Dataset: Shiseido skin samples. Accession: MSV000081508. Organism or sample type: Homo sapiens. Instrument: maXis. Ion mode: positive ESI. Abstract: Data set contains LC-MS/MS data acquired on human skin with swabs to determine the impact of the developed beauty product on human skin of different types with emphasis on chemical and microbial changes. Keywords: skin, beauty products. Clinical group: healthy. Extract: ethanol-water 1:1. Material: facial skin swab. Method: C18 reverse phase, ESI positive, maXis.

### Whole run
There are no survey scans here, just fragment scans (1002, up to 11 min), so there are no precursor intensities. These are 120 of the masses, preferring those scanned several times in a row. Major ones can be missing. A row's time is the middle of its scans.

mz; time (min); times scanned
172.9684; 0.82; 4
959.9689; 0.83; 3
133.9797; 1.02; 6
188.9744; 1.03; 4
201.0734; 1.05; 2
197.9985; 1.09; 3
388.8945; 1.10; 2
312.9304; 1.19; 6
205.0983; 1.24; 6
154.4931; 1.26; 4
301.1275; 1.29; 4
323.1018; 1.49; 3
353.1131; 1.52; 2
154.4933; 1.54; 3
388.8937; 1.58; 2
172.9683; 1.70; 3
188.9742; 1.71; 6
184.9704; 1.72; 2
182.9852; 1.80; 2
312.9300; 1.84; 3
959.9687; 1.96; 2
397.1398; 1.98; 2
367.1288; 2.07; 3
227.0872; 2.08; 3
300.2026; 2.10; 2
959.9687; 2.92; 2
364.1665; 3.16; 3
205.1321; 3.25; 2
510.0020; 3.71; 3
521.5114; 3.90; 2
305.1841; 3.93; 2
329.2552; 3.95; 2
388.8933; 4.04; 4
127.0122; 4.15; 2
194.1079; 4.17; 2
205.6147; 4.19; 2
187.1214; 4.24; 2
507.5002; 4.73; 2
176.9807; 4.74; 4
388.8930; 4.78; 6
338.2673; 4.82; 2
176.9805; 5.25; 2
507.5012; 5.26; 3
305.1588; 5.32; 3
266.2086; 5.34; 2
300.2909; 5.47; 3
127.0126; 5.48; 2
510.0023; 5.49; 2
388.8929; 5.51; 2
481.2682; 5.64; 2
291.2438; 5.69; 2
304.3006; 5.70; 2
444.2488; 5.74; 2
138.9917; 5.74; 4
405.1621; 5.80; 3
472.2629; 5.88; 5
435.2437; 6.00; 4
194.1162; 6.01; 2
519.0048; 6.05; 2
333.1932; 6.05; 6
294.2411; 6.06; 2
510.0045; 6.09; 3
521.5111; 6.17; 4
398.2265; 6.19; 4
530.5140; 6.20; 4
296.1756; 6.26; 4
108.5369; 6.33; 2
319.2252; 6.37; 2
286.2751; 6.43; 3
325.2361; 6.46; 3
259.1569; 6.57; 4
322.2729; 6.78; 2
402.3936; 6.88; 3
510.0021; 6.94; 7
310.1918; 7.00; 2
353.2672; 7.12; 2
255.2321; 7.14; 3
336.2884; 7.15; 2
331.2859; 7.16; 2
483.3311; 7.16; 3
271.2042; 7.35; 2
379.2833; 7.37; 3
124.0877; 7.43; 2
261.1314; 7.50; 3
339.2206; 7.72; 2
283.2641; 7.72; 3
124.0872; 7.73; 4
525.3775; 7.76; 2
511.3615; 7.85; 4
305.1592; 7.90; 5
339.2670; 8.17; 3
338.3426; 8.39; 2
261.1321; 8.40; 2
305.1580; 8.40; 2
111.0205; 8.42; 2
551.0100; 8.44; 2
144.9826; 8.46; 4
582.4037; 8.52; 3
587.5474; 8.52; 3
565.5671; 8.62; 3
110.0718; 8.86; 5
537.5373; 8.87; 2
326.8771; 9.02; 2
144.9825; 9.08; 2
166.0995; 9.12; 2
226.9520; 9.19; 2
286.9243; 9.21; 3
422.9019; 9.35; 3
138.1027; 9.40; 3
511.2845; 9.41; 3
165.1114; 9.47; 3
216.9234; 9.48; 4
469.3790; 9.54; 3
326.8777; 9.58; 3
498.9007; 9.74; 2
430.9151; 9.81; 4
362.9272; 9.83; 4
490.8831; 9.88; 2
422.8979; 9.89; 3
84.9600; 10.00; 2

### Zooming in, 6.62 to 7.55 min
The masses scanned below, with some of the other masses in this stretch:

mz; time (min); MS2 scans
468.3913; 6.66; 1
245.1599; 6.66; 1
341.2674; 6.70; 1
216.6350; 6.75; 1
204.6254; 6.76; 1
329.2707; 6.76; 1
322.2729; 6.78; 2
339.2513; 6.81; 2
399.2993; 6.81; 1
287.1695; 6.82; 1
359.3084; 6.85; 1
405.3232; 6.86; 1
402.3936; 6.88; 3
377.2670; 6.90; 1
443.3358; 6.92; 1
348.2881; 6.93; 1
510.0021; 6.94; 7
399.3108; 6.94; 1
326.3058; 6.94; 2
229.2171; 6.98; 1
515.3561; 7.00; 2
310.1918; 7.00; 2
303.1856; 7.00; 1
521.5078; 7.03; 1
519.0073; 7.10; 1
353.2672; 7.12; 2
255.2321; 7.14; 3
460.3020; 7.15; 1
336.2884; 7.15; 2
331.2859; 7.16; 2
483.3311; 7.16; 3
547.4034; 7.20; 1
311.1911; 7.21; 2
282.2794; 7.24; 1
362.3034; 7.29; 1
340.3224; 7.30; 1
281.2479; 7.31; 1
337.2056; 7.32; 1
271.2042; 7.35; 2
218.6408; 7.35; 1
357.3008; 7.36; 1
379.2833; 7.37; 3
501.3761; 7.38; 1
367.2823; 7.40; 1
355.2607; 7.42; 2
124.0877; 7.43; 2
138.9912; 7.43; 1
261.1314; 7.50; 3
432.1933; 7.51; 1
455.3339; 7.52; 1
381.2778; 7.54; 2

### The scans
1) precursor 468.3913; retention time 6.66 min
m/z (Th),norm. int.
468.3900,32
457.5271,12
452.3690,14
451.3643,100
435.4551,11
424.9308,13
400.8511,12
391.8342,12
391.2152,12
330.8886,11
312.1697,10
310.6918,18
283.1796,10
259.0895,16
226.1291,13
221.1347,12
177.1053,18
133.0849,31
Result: The ion is C24H54NO7+. This scan alone may not settle the call.

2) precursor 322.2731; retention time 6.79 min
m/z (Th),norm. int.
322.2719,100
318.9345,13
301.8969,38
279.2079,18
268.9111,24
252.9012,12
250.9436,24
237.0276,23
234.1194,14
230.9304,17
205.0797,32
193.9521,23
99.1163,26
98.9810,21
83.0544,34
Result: Ion formula probably C20H36NO2+. This scan alone may not settle the call. Much of the strong signal is not assigned to this ion.

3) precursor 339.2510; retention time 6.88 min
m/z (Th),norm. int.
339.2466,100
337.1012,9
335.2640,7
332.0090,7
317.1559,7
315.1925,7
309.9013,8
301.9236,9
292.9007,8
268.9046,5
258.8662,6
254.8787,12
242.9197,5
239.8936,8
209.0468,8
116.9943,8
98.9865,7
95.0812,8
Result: The ion is C18H36NaO4+. Another ion of the same compound would help confirm this.

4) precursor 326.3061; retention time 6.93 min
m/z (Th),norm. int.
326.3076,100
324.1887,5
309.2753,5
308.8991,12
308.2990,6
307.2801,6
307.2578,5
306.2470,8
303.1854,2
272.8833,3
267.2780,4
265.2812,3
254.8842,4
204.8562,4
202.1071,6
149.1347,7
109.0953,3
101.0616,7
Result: Ion formula probably C20H40NO2+.

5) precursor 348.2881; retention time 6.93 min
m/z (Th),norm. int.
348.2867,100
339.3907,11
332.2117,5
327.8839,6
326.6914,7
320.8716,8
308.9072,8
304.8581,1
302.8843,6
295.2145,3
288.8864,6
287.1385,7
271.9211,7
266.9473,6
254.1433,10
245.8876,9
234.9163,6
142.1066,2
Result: Ion formula probably C22H38NO2+. This scan alone may not settle the call.

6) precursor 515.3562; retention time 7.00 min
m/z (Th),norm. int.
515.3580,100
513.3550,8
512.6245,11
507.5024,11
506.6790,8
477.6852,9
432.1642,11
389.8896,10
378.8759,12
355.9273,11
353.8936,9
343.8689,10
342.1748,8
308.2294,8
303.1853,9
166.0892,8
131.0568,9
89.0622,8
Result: The ion is C26H52NaO8+. Another ion of the same compound would help confirm this.

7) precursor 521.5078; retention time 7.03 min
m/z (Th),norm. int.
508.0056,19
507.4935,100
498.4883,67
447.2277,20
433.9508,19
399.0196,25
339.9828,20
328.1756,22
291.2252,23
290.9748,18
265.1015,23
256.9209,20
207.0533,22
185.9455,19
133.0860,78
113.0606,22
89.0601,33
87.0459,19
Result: Unknown.

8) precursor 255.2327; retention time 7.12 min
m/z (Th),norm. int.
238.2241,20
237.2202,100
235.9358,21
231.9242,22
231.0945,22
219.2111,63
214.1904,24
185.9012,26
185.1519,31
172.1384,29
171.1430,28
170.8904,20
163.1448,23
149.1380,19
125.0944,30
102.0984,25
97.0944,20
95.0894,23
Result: Likely formula C16H30O2 ([M+H]+, ion C16H31O2+).

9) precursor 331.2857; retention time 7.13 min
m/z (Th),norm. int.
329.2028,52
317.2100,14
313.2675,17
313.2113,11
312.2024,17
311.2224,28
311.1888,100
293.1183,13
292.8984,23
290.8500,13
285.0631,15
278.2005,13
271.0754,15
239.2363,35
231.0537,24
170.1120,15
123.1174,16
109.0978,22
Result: Ion formula probably C19H39O4+. This scan alone may not settle the call. Much of the strong signal is not assigned to this ion.

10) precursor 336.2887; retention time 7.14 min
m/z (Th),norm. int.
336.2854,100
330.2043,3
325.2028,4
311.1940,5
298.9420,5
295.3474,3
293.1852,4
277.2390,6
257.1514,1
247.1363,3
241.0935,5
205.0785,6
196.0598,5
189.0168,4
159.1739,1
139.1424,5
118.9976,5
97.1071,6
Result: Ion formula probably C19H39NNaO2+. Another ion of the same compound would help confirm this.

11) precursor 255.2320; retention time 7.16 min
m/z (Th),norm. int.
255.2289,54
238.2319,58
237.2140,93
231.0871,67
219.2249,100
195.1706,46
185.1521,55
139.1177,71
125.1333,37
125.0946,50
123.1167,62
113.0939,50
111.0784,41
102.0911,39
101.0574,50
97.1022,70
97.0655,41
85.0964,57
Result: The ion is C16H31O2+. This scan alone may not settle the call. Much of the strong signal is not assigned to this ion.

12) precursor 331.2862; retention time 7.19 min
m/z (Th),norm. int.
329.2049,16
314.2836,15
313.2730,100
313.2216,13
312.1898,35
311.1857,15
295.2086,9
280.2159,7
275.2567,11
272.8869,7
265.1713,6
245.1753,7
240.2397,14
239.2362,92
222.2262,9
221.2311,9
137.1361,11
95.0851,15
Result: Likely formula C19H38O4 ([M+H]+, ion C19H39O4+). (p = 0.91).
Assigned peaks: m/z 95.0851 C7H11+; m/z 239.2362 C16H31O+ loss of C3H8O3; m/z 245.1753 C13H25O4+ loss of C6H14; m/z 275.2567 C16H35O3+ loss of C3H4O; m/z 313.2730 C19H37O3+ loss of H2O

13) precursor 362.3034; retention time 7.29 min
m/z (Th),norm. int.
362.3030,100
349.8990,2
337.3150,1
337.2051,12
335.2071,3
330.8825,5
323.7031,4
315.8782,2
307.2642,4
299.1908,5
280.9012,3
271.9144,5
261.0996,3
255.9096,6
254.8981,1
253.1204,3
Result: Ion formula probably C21H41NNaO2+. Another ion of the same compound would help confirm this.

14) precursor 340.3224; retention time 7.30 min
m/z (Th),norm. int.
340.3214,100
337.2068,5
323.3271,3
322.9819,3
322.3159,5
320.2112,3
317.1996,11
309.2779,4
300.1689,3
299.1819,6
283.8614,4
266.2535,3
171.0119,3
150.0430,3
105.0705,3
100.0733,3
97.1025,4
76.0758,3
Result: Ion formula probably C21H42NO2+. This scan alone may not settle the call.

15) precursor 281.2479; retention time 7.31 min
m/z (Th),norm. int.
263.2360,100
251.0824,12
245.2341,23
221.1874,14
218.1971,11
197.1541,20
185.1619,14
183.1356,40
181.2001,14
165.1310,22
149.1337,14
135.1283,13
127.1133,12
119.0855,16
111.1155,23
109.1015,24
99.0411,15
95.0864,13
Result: A weak lead: FA 18:2, C18H32O2, [M+H]+. (p = 0.62).
Assigned peaks: m/z 95.0864 C7H11+; m/z 109.1015 C8H13+; m/z 111.1155 C8H15+; m/z 119.0855 C9H11+; m/z 127.1133 C8H15O+; m/z 149.1337 C11H17+; m/z 197.1541 C12H21O2+ loss of C6H12; m/z 263.2360 C18H31O+ loss of H2O

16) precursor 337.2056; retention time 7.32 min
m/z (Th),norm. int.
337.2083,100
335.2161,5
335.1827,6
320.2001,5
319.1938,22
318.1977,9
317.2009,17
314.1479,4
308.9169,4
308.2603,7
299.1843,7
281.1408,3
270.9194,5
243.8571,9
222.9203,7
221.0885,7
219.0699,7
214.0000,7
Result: Neutral losses: H2O to 319.1938, HF to 317.2009, C4H8 to 281.1408.

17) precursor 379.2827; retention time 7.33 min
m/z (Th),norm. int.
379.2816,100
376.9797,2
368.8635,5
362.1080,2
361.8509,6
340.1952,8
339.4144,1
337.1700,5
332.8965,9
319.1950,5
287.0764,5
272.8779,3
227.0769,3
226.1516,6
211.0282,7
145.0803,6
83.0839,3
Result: The ion is C21H40NaO4+. Another ion of the same compound would help confirm this.

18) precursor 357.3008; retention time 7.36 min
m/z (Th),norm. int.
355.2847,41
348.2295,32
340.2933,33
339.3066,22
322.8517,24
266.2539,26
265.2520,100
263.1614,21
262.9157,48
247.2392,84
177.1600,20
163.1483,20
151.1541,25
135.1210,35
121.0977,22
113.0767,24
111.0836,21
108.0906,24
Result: Ion formula probably C21H41O4+. Much of the strong signal is not assigned to this ion.

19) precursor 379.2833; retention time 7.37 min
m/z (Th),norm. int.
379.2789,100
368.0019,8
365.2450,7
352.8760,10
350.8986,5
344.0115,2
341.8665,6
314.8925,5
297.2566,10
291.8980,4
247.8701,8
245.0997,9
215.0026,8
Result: Ion formula probably C21H40NaO4+. Another ion of the same compound would help confirm this.

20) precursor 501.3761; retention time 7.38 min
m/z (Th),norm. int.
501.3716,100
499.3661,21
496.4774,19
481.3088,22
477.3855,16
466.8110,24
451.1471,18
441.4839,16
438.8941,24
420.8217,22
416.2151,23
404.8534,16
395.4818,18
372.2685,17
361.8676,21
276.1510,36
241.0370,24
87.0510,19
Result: Ion formula probably C26H54NaO7+. Another ion of the same compound would help confirm this. Much of the strong signal is not assigned to this ion.

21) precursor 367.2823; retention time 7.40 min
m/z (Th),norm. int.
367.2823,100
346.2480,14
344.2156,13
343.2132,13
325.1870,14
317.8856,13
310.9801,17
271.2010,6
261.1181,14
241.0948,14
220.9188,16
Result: Ion formula probably C20H40NaO4+. Another ion of the same compound would help confirm this.

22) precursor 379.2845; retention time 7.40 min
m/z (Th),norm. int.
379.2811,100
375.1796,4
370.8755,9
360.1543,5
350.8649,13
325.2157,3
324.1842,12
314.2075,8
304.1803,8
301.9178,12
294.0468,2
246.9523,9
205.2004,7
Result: The ion is C21H40NaO4+. Another ion of the same compound would help confirm this.

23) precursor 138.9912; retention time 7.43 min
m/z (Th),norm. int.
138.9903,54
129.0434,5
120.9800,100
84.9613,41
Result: Reads as calcium adduct ion (CaCH7O5+). This scan alone may not settle the call. (p = 0.76)

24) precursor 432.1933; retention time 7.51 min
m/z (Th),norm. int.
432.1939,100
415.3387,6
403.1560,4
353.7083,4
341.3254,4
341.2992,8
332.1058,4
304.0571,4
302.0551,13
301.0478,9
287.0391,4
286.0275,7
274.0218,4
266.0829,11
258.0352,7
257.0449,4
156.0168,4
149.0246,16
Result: Ion formula probably C24H31ClNO4+.

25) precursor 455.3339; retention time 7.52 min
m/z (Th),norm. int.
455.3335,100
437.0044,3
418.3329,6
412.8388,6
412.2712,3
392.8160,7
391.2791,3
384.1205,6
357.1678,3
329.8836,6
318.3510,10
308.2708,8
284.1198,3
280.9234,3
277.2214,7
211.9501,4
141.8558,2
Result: Ion formula probably C24H48NaO6+. Another ion of the same compound would help confirm this.

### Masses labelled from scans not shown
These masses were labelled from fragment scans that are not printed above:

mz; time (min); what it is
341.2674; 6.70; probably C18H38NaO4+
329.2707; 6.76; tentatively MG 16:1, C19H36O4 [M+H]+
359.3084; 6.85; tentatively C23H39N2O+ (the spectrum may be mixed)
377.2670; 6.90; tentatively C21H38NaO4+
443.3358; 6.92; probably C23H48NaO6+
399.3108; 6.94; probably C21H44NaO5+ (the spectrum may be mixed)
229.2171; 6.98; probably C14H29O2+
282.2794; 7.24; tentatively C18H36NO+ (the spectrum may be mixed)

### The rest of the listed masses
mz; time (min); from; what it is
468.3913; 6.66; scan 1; probably C24H54NO7+
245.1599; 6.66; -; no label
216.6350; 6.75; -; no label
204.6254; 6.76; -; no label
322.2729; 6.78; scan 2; tentatively C20H36NO2+ (the spectrum may be mixed)
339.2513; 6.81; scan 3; probably C18H36NaO4+
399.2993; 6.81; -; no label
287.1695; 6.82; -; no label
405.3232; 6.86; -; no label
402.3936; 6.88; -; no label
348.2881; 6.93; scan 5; tentatively C22H38NO2+
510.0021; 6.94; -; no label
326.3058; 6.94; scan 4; tentatively C20H40NO2+
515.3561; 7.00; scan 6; probably C26H52NaO8+
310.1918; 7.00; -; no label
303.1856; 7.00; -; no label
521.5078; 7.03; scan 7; no label
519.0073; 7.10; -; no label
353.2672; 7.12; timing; probably [M+Na]+ of the molecule that gives 331.2859 (C19H38O4)
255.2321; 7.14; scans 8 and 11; probably C16H30O2 [M+H]+
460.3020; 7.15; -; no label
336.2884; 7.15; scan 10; tentatively C19H39NNaO2+
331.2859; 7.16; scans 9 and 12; probably C19H38O4 [M+H]+
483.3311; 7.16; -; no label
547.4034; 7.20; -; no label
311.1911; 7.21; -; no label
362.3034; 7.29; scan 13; tentatively C21H41NNaO2+
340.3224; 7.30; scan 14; tentatively C21H42NO2+
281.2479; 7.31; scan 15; tentatively FA 18:2, C18H32O2 [M+H]+
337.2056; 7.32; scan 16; no label
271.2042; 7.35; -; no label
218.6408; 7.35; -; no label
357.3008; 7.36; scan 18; tentatively C21H41O4+ (the spectrum may be mixed)
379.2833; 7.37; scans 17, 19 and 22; probably C21H40NaO4+
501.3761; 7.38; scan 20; tentatively C26H54NaO7+ (the spectrum may be mixed)
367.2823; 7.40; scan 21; tentatively C20H40NaO4+
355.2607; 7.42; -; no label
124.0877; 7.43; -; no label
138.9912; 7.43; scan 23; probably a calcium adduct ion
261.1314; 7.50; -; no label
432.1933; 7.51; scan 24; tentatively C24H31ClNO4+
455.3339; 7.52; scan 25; tentatively C24H48NaO6+
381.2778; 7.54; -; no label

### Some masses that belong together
- At 7.16 min, 2 masses probably come from one molecule, C19H38O4: 331.2859 [M+H]+ and 353.2672 [M+Na]+.